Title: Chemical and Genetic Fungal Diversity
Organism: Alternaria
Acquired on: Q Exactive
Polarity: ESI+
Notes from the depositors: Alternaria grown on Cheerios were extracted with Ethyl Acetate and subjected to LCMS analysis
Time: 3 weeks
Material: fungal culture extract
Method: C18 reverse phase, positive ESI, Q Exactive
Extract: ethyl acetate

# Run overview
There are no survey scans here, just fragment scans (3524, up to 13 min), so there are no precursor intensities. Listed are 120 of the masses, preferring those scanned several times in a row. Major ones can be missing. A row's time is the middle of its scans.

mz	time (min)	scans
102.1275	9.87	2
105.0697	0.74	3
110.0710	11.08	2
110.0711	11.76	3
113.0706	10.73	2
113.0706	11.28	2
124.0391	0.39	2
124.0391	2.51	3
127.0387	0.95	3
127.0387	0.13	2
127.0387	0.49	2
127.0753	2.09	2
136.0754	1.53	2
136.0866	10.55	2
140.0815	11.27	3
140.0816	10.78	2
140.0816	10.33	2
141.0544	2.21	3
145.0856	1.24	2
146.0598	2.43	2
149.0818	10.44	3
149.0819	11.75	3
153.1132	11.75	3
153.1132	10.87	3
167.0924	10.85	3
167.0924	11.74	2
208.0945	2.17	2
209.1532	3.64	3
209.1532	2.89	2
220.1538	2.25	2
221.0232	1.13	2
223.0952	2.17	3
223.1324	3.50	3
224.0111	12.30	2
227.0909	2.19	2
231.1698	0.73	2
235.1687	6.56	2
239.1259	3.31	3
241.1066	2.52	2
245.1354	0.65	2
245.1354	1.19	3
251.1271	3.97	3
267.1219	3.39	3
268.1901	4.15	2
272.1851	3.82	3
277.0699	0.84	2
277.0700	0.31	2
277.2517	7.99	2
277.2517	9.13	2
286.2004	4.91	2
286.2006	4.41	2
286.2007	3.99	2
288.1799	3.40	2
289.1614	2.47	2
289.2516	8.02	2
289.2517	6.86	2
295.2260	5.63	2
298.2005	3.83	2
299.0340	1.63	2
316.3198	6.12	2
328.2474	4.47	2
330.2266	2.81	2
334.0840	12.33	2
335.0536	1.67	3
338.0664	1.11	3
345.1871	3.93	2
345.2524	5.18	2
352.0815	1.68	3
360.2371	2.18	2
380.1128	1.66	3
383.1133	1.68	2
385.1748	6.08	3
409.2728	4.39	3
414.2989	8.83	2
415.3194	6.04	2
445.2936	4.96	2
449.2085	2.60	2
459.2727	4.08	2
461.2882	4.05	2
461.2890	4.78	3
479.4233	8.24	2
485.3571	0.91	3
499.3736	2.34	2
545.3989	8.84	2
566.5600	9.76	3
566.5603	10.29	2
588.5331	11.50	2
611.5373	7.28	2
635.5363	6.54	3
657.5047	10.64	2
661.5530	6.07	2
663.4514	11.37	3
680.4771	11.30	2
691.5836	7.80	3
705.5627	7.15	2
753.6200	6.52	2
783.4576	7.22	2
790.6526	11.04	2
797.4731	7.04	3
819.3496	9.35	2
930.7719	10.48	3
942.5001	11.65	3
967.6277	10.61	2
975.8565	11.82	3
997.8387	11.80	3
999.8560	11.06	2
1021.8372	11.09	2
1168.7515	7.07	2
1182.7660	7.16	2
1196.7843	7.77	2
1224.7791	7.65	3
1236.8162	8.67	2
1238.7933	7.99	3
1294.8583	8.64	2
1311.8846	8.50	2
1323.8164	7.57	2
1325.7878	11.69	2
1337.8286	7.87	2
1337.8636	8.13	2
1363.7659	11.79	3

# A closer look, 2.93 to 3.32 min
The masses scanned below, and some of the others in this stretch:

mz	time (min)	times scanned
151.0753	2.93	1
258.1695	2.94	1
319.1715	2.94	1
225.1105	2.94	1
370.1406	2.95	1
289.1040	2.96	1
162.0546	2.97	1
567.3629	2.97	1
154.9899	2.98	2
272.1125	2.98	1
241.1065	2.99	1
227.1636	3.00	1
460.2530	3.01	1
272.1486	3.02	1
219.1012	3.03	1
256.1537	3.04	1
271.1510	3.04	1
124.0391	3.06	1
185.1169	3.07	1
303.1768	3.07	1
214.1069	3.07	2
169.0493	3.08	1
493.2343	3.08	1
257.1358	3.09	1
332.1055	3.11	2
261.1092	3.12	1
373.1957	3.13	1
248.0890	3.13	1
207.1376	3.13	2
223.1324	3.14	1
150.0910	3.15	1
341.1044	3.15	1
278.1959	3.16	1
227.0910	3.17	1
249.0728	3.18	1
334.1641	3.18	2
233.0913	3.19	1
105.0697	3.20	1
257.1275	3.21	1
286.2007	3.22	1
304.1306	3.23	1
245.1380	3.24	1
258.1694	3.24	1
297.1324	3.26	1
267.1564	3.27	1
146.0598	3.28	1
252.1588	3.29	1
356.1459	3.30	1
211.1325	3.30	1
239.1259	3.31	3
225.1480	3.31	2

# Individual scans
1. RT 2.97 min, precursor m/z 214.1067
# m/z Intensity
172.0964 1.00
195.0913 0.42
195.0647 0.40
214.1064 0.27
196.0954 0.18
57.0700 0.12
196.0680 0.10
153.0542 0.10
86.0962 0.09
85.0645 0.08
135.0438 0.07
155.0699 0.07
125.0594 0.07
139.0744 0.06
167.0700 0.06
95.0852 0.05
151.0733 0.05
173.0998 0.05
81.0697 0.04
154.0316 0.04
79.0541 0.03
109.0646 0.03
The ion is C10H16NO4+.
Peak formulas, by exact mass: 214.1064 C10H16NO4+ precursor; 172.0964 C8H14NO3+ loss of C2H2O; 167.0700 C9H11O3+ loss of CH5NO; 155.0699 C8H11O3+ loss of C2H5NO; 153.0542 C8H9O3+ loss of C2H7NO; 139.0744 C8H11O2+ loss of C2H5NO2; 135.0438 C8H7O2+; 125.0594 C7H9O2+ loss of C3H7NO2; 95.0852 C7H11+; 86.0962 C5H12N+; 85.0645 C5H9O+; 81.0697 C6H9+; 57.0700 C4H9+

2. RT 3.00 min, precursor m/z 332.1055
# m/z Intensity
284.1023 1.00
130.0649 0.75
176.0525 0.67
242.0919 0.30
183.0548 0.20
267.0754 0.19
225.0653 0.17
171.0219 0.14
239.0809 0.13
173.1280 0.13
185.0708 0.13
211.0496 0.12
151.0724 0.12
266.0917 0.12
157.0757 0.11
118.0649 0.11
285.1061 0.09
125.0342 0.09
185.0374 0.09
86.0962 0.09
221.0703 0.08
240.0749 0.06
Likely formula C16H17N3O3S ([M+H]+, ion C16H18N3O3S+). Class: Indoles and derivatives.
Possible structures for C16H17N3O3S [M+H]+ (probability): CSC1(Cc2c[nH]c3ccccc23)NC(=O)C(C(C)=O)NC1=O (in silico) 0.11; CSC1(CO)C(=O)NC(=Cc2c[nH]c3ccccc23)C(=O)N1C 0.05; something else 0.84
Peak formulas, by exact mass: 284.1023 C15H14N3O3+ loss of CH4S; 267.0754 C15H11N2O3+; 266.0917 C15H12N3O2+; 242.0919 C13H12N3O2+ loss of C3H6OS; 239.0809 C14H11N2O2+ loss of C2H7NOS; 225.0653 C13H9N2O2+; 221.0703 C14H9N2O+; 211.0496 C12H7N2O2+; 185.0708 C11H9N2O+; 183.0548 C11H7N2O+; 176.0525 C10H10NS+; 157.0757 C10H9N2+; 130.0649 C9H8N+; 125.0342 C5H5N2O2+; 118.0649 C8H8N+; 86.0962 C5H12N+

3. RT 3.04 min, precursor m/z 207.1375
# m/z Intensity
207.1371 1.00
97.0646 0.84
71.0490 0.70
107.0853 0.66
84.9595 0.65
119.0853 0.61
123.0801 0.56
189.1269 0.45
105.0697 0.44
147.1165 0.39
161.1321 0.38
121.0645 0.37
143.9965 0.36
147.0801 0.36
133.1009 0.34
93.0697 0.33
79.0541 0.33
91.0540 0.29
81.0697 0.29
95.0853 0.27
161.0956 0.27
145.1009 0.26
Level 4: C13H19O2+.
Peak formulas, by exact mass: 207.1371 C13H19O2+ precursor; 189.1269 C13H17O+ loss of H2O; 161.1321 C12H17+ loss of CH2O2; 161.0956 C11H13O+ loss of C2H6O; 147.1165 C11H15+ loss of C2H4O2; 147.0801 C10H11O+ loss of C3H8O; 145.1009 C11H13+ loss of C2H6O2; 133.1009 C10H13+ loss of C3H6O2; 123.0801 C8H11O+ loss of C5H8O; 121.0645 C8H9O+ loss of C5H10O; 119.0853 C9H11+ loss of C4H8O2; 107.0853 C8H11+; 105.0697 C8H9+; 97.0646 C6H9O+; 95.0853 C7H11+; 93.0697 C7H9+; 91.0540 C7H7+; 81.0697 C6H9+; 79.0541 C6H7+; 71.0490 C4H7O+

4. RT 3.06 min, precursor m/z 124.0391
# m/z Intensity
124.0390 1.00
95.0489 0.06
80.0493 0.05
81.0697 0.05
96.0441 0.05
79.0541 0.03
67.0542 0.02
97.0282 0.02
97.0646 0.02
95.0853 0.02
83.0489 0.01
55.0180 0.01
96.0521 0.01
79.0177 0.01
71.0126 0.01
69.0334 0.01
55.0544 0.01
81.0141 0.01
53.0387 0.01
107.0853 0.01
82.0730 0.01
The ion is C6H6NO2+. A better scan would help confirm this.

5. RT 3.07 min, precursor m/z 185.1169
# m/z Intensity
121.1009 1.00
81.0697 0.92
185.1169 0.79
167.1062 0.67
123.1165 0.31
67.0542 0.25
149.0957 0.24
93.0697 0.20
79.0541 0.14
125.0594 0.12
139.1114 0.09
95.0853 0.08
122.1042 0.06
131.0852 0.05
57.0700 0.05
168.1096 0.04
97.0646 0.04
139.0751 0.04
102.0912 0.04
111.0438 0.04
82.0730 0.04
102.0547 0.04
Likely formula C10H16O3 ([M+H]+, ion C10H17O3+).
Peak formulas, by exact mass: 185.1169 C10H17O3+ precursor; 167.1062 C10H15O2+ loss of H2O; 149.0957 C10H13O+ loss of 2 H2O; 139.1114 C9H15O+ loss of CH2O2; 139.0751 C8H11O2+ loss of C2H6O; 131.0852 C10H11+ loss of 3 H2O; 125.0594 C7H9O2+ loss of C3H8O; 97.0646 C6H9O+ loss of C4H8O2; 95.0853 C7H11+ loss of C3H6O3; 93.0697 C7H9+ loss of C3H8O3; 81.0697 C6H9+; 79.0541 C6H7+; 67.0542 C5H7+; 57.0700 C4H9+

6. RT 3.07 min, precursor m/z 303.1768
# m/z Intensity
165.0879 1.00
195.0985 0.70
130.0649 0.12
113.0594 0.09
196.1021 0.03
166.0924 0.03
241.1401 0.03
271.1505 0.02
The ion is C11H23N6O4+.
Peak formulas, by exact mass: 165.0879 C6H9N6+; 113.0594 C6H9O2+

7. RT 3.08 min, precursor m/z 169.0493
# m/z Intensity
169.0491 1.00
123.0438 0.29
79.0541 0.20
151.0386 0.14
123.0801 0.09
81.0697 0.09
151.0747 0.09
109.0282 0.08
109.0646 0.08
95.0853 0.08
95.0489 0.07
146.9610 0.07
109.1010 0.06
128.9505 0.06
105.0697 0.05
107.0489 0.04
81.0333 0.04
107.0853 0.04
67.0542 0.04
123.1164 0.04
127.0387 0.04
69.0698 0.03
Likely formula C8H8O4 ([M+H]+, ion C8H9O4+).
Possible structures for C8H8O4 [M+H]+ (probability): Norcantharidin, O=C1OC(=O)C2C3CCC(O3)C12 0.10; 5,7,9-trioxatricyclo[6.3.0.02,6]undec-10-en-4-one, O=C1CC2C(O1)OC1OC=CC12 0.04; something else 0.86
Peak formulas, by exact mass: 169.0491 C8H9O4+ precursor; 151.0386 C8H7O3+ loss of H2O; 127.0387 C6H7O3+ loss of C2H2O; 123.0438 C7H7O2+ loss of CH2O2; 109.0282 C6H5O2+ loss of C2H4O2; 107.0489 C7H7O+ loss of CH2O3; 95.0489 C6H7O+ loss of C2H2O3; 81.0697 C6H9+ loss of C2O4; 81.0333 C5H5O+ loss of C3H4O3; 79.0541 C6H7+ loss of C2H2O4; 69.0698 C5H9+ loss of C3O4; 67.0542 C5H7+

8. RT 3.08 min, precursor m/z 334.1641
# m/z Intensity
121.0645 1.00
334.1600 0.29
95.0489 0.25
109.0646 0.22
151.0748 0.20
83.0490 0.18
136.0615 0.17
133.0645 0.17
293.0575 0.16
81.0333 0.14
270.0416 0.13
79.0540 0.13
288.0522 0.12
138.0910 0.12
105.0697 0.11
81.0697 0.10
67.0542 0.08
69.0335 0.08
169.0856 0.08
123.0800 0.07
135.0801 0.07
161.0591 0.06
Likely formula C18H23NO5 ([M+H]+, ion C18H24NO5+).
Peak formulas, by exact mass: 169.0856 C9H13O3+; 161.0591 C10H9O2+; 151.0748 C9H11O2+; 138.0910 C8H12NO+; 135.0801 C9H11O+; 133.0645 C9H9O+; 123.0800 C8H11O+; 121.0645 C8H9O+; 109.0646 C7H9O+; 105.0697 C8H9+; 95.0489 C6H7O+; 83.0490 C5H7O+; 81.0697 C6H9+; 81.0333 C5H5O+; 79.0540 C6H7+; 69.0335 C4H5O+; 67.0542 C5H7+

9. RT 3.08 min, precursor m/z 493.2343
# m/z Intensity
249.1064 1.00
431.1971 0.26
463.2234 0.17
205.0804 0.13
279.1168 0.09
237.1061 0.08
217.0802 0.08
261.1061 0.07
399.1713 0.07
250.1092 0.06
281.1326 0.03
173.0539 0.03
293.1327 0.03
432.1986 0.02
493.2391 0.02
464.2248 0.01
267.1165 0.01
Mass differences fit CH2O to 463.2234.

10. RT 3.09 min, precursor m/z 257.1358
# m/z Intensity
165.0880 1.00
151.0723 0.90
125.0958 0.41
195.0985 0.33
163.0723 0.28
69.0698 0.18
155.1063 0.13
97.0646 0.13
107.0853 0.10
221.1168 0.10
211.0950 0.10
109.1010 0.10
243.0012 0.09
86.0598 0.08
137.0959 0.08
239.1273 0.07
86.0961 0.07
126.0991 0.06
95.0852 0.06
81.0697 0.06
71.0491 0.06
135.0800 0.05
Small ions: 107.0853 C8H11+, 95.0852 C7H11+, 86.0961 C5H12N+, 86.0598 C4H8NO+, 81.0697 C6H9+, 71.0491 C4H7O+, 69.0698 C5H9+.

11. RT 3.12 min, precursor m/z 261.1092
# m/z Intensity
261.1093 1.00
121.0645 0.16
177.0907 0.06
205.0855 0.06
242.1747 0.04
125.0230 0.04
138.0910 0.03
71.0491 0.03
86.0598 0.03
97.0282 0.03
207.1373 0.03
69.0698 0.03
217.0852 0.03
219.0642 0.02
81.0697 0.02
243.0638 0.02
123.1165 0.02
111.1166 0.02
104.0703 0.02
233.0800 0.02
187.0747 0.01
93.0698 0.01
Best ion formula, uncertain: C13H18NaO4+. Another ion of the same compound would help confirm this.
Peak formulas, by exact mass: 261.1093 C13H18NaO4+ precursor; 205.0855 C12H13O3+; 187.0747 C12H11O2+; 177.0907 C11H13O2+ loss of C2H5NaO2; 125.0230 C6H5O3+; 121.0645 C8H9O+; 111.1166 C8H15+; 97.0282 C5H5O2+; 93.0698 C7H9+; 81.0697 C6H9+; 71.0491 C4H7O+; 69.0698 C5H9+

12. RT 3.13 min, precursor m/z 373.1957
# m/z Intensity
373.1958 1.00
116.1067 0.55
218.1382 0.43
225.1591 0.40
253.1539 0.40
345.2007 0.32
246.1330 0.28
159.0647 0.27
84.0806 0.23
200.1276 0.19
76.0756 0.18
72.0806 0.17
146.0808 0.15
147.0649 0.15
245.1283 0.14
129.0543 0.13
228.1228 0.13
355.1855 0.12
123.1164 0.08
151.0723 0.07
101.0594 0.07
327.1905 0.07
Likely formula C17H28N2O7 ([M+H]+, ion C17H29N2O7+).
Peak formulas, by exact mass: 373.1958 C17H29N2O7+ precursor; 355.1855 C17H27N2O6+ loss of H2O; 345.2007 C16H29N2O6+ loss of CO; 327.1905 C16H27N2O5+ loss of CH2O2; 253.1539 C13H21N2O3+; 246.1330 C11H20NO5+; 245.1283 C14H17N2O2+; 228.1228 C11H18NO4+; 225.1591 C12H21N2O2+; 218.1382 C10H20NO4+; 200.1276 C10H18NO3+; 159.0647 C7H11O4+; 147.0649 C6H11O4+; 146.0808 C6H12NO3+; 129.0543 C6H9O3+; 116.1067 C6H14NO+; 101.0594 C5H9O2+; 84.0806 C5H10N+; 76.0756 C3H10NO+; 72.0806 C4H10N+

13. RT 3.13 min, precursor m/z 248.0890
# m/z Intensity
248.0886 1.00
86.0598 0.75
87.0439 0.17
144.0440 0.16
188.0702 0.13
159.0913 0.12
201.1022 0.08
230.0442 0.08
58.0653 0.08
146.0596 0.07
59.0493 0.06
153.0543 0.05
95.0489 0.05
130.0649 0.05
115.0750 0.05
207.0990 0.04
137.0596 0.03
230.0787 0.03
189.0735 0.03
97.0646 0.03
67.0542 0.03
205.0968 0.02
Likely formula C11H15NO4 ([M+Na]+, ion C11H15NNaO4+). A better scan would help confirm this.
Peak formulas, by exact mass: 248.0886 C11H15NNaO4+ precursor; 188.0702 C11H10NO2+; 153.0543 C8H9O3+ loss of C3H6NNaO; 146.0596 C9H8NO+; 144.0440 C9H6NO+; 137.0596 C8H9O2+; 130.0649 C9H8N+; 115.0750 C6H11O2+; 95.0489 C6H7O+; 87.0439 C4H7O2+; 86.0598 C4H8NO+; 59.0493 C3H7O+; 58.0653 C3H8N+

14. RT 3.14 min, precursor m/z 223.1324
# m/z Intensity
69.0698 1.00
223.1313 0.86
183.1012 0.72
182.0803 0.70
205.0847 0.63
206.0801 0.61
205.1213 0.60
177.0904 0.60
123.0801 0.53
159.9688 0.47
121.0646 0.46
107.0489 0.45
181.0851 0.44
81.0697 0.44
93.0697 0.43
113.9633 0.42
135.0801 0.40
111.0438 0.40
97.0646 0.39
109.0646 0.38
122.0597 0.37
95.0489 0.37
The ion is C13H19O3+.
Peak formulas, by exact mass: 223.1313 C13H19O3+ precursor; 205.1213 C13H17O2+ loss of H2O; 183.1012 C10H15O3+ loss of C3H4; 181.0851 C10H13O3+ loss of C3H6; 177.0904 C11H13O2+ loss of C2H6O; 135.0801 C9H11O+ loss of C4H8O2; 123.0801 C8H11O+; 121.0646 C8H9O+; 111.0438 C6H7O2+; 109.0646 C7H9O+; 107.0489 C7H7O+; 97.0646 C6H9O+; 95.0489 C6H7O+; 93.0697 C7H9+; 81.0697 C6H9+; 69.0698 C5H9+

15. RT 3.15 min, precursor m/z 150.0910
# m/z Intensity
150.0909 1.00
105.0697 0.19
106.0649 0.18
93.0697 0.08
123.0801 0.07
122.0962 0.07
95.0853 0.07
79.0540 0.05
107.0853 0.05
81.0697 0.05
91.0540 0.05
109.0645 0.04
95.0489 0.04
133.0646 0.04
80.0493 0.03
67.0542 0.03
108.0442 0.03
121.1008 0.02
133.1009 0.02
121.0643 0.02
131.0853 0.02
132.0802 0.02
The ion is C9H12NO+.
Peak formulas, by exact mass: 150.0909 C9H12NO+ precursor; 133.0646 C9H9O+ loss of NH3; 132.0802 C9H10N+ loss of H2O; 123.0801 C8H11O+ loss of HCN; 122.0962 C8H12N+ loss of CO; 121.0643 C8H9O+ loss of CH3N; 109.0645 C7H9O+ loss of C2H3N; 108.0442 C6H6NO+ loss of C3H6; 107.0853 C8H11+ loss of HNCO; 106.0649 C7H8N+ loss of C2H4O; 105.0697 C8H9+ loss of CH3NO; 95.0853 C7H11+ loss of C2HNO; 95.0489 C6H7O+ loss of C3H5N; 93.0697 C7H9+ loss of C2H3NO; 91.0540 C7H7+ loss of C2H5NO; 81.0697 C6H9+ loss of C3H3NO; 80.0493 C5H6N+ loss of C4H6O; 79.0540 C6H7+ loss of C3H5NO; 67.0542 C5H7+ loss of C4H5NO

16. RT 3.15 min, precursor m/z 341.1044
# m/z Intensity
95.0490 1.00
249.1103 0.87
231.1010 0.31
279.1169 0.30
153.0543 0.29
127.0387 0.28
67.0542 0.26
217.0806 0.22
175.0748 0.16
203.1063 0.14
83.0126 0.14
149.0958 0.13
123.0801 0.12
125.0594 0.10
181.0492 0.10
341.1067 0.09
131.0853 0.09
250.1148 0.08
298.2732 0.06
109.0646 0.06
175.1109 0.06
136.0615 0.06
Small ions: 153.0543 C8H9O3+, 149.0958 C10H13O+, 136.0615 C5H6N5+, 131.0853 C10H11+, 127.0387 C6H7O3+, 125.0594 C7H9O2+, 123.0801 C8H11O+, 109.0646 C7H9O+, 95.0490 C6H7O+, 83.0126 C4H3O2+, 67.0542 C5H7+.

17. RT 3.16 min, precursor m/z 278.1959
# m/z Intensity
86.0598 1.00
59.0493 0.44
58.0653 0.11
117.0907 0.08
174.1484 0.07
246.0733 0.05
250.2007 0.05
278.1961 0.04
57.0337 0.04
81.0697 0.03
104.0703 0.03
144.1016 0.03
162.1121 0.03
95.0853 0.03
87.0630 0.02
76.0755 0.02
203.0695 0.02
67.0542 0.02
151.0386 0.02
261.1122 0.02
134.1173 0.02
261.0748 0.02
Likely formula C13H27NO5 ([M+H]+, ion C13H28NO5+).
Peak formulas, by exact mass: 278.1961 C13H28NO5+ precursor; 250.2007 C12H28NO4+ loss of CO; 174.1484 C9H20NO2+; 117.0907 C6H13O2+; 86.0598 C4H8NO+; 59.0493 C3H7O+; 58.0653 C3H8N+

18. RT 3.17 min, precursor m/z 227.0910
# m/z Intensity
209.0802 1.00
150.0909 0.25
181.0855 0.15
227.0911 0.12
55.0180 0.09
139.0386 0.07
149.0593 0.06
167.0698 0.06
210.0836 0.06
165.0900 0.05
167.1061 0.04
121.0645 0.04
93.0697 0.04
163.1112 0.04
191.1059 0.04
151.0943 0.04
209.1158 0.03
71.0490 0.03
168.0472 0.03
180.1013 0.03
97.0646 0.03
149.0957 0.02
The ion is C11H15O5+. Class: Pyrans.
Peak formulas, by exact mass: 227.0911 C11H15O5+ precursor; 209.0802 C11H13O4+ loss of H2O; 181.0855 C10H13O3+ loss of CH2O2; 167.0698 C9H11O3+ loss of C2H4O2; 165.0900 C10H13O2+ loss of CH2O3; 149.0593 C9H9O2+ loss of C2H6O3; 139.0386 C7H7O3+ loss of C4H8O2; 121.0645 C8H9O+; 93.0697 C7H9+; 55.0180 C3H3O+

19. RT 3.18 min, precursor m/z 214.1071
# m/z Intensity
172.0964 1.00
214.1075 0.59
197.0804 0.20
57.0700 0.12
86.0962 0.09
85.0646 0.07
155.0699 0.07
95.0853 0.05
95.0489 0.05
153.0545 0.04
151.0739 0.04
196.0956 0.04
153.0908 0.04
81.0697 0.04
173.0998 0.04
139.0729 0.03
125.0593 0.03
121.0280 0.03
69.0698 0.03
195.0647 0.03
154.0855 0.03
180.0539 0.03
The ion is C10H16NO4+.
Peak formulas, by exact mass: 214.1075 C10H16NO4+ precursor; 197.0804 C10H13O4+ loss of NH3; 172.0964 C8H14NO3+ loss of C2H2O; 155.0699 C8H11O3+ loss of C2H5NO; 153.0545 C8H9O3+ loss of C2H7NO; 95.0853 C7H11+; 95.0489 C6H7O+; 86.0962 C5H12N+; 85.0646 C5H9O+; 57.0700 C4H9+

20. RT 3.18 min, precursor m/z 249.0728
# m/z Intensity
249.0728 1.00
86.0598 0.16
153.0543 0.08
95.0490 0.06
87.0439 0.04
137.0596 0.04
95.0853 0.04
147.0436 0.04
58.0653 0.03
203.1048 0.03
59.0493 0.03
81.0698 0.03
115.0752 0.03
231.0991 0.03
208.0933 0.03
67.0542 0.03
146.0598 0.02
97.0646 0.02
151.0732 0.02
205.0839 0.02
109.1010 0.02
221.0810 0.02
Best ion formula, uncertain: C11H14NaO5+.
Peak formulas, by exact mass: 249.0728 C11H14NaO5+ precursor; 205.0839 C10H14NaO3+ loss of CO2; 153.0543 C8H9O3+ loss of C3H5NaO2; 151.0732 C7H12NaO2+ loss of C4H2O3; 147.0436 C9H7O2+; 137.0596 C8H9O2+; 115.0752 C6H11O2+; 109.1010 C8H13+; 97.0646 C6H9O+; 95.0853 C7H11+; 95.0490 C6H7O+; 87.0439 C4H7O2+; 81.0698 C6H9+; 67.0542 C5H7+; 59.0493 C3H7O+

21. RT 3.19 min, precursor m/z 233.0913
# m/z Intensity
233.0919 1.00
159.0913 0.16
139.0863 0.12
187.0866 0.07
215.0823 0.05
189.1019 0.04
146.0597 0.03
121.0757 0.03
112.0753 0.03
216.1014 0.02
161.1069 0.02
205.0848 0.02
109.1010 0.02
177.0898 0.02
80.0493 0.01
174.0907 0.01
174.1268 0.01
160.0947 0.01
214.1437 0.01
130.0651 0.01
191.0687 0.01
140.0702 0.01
Likely formula C12H12N2O3 ([M+H]+, ion C12H13N2O3+).
Peak formulas, by exact mass: 233.0919 C12H13N2O3+ precursor; 189.1019 C11H13N2O+ loss of CO2; 187.0866 C11H11N2O+ loss of CH2O2; 177.0898 C11H13O2+ loss of CN2O; 174.0907 C11H12NO+ loss of CHNO2; 161.1069 C10H13N2+ loss of C2O3; 159.0913 C10H11N2+ loss of C2H2O3; 146.0597 C9H8NO+ loss of C3H5NO2; 140.0702 C7H10NO2+ loss of C5H3NO; 130.0651 C9H8N+; 121.0757 C7H9N2+; 112.0753 C6H10NO+; 80.0493 C5H6N+

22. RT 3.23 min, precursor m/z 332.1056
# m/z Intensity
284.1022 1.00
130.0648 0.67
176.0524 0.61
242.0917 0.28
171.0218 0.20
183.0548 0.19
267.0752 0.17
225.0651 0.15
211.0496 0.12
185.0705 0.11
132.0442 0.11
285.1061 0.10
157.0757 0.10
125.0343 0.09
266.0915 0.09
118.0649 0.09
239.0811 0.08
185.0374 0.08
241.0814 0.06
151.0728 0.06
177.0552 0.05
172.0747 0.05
Likely formula C16H17N3O3S ([M+H]+, ion C16H18N3O3S+). Class: Indoles and derivatives.
Possible structures for C16H17N3O3S [M+H]+ (probability): CSC1(Cc2c[nH]c3ccccc23)NC(=O)C(C(C)=O)NC1=O (in silico) 0.11; CSC1(CO)C(=O)NC(=Cc2c[nH]c3ccccc23)C(=O)N1C 0.05; something else 0.84
Peak formulas, by exact mass: 284.1022 C15H14N3O3+ loss of CH4S; 267.0752 C15H11N2O3+; 266.0915 C15H12N3O2+; 242.0917 C13H12N3O2+ loss of C3H6OS; 239.0811 C14H11N2O2+ loss of C2H7NOS; 225.0651 C13H9N2O2+; 211.0496 C12H7N2O2+; 185.0705 C11H9N2O+; 183.0548 C11H7N2O+; 176.0524 C10H10NS+; 172.0747 C11H10NO+; 157.0757 C10H9N2+; 132.0442 C8H6NO+; 130.0648 C9H8N+; 125.0343 C5H5N2O2+; 118.0649 C8H8N+

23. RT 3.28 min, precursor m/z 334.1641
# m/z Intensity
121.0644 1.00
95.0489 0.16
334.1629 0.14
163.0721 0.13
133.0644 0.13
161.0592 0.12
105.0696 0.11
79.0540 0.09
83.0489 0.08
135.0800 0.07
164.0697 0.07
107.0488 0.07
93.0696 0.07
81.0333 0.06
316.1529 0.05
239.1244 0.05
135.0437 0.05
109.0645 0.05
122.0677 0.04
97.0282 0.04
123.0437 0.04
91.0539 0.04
The ion is C18H24NO5+.
Peak formulas, by exact mass: 334.1629 C18H24NO5+ precursor; 316.1529 C18H22NO4+ loss of H2O; 164.0697 C9H10NO2+; 161.0592 C10H9O2+; 135.0800 C9H11O+; 135.0437 C8H7O2+; 133.0644 C9H9O+; 121.0644 C8H9O+; 109.0645 C7H9O+; 107.0488 C7H7O+; 105.0696 C8H9+; 97.0282 C5H5O2+; 95.0489 C6H7O+; 93.0696 C7H9+; 83.0489 C5H7O+; 81.0333 C5H5O+; 79.0540 C6H7+

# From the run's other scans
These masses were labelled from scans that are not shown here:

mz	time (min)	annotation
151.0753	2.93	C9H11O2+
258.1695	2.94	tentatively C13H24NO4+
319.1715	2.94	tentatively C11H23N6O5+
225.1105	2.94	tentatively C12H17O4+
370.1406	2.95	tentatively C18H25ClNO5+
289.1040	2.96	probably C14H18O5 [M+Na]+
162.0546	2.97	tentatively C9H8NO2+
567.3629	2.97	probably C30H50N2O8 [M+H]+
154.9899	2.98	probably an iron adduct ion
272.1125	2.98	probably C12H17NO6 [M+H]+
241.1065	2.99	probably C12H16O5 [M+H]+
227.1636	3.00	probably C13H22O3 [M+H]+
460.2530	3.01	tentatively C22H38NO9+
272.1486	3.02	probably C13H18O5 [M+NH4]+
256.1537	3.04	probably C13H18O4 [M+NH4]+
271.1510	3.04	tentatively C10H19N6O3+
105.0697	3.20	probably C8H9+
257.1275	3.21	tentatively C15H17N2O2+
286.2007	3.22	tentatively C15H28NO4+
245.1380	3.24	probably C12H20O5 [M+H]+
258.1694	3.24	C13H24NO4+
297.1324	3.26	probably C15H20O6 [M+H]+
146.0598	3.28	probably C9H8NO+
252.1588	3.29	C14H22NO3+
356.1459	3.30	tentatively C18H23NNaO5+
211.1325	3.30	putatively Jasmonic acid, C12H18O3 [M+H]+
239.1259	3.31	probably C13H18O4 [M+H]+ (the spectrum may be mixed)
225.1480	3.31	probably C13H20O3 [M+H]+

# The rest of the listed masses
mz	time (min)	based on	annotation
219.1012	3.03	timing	probably [M+H-2H2O]+ of the molecule that gives 272.1486 (C13H18O5)
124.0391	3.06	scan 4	probably C6H6NO2+
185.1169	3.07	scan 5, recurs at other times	probably C10H16O3 [M+H]+ (perhaps background, or a peak's tail)
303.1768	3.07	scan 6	C11H23N6O4+
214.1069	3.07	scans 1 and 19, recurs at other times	C10H16NO4+ (perhaps background, or a peak's tail)
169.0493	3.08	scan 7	probably C8H8O4 [M+H]+
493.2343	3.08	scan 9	unassigned
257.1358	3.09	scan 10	unassigned
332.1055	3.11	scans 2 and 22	probably C16H17N3O3S [M+H]+
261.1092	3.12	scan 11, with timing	probably [M+Na]+ of the molecule that gives 256.1537 (C13H18O4)
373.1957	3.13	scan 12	probably C17H28N2O7 [M+H]+
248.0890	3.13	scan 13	probably C11H15NO4 [M+Na]+
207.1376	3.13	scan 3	C13H19O2+
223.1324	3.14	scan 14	C13H19O3+
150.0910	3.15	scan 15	C9H12NO+
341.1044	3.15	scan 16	unassigned
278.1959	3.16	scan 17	probably C13H27NO5 [M+H]+
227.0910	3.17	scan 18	C11H15O5+
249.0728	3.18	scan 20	tentatively C11H14NaO5+
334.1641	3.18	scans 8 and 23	probably C18H23NO5 [M+H]+
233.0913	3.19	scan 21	probably C12H12N2O3 [M+H]+
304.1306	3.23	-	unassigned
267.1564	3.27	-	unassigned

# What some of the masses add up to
- At 3.02 min, 2 masses probably come from one molecule, C13H18O5: 272.1486 [M+NH4]+ and 219.1012 [M+H-2H2O]+.
- At 3.04 min, 2 masses probably come from one molecule, C13H18O4: 256.1537 [M+NH4]+ and 261.1092 [M+Na]+.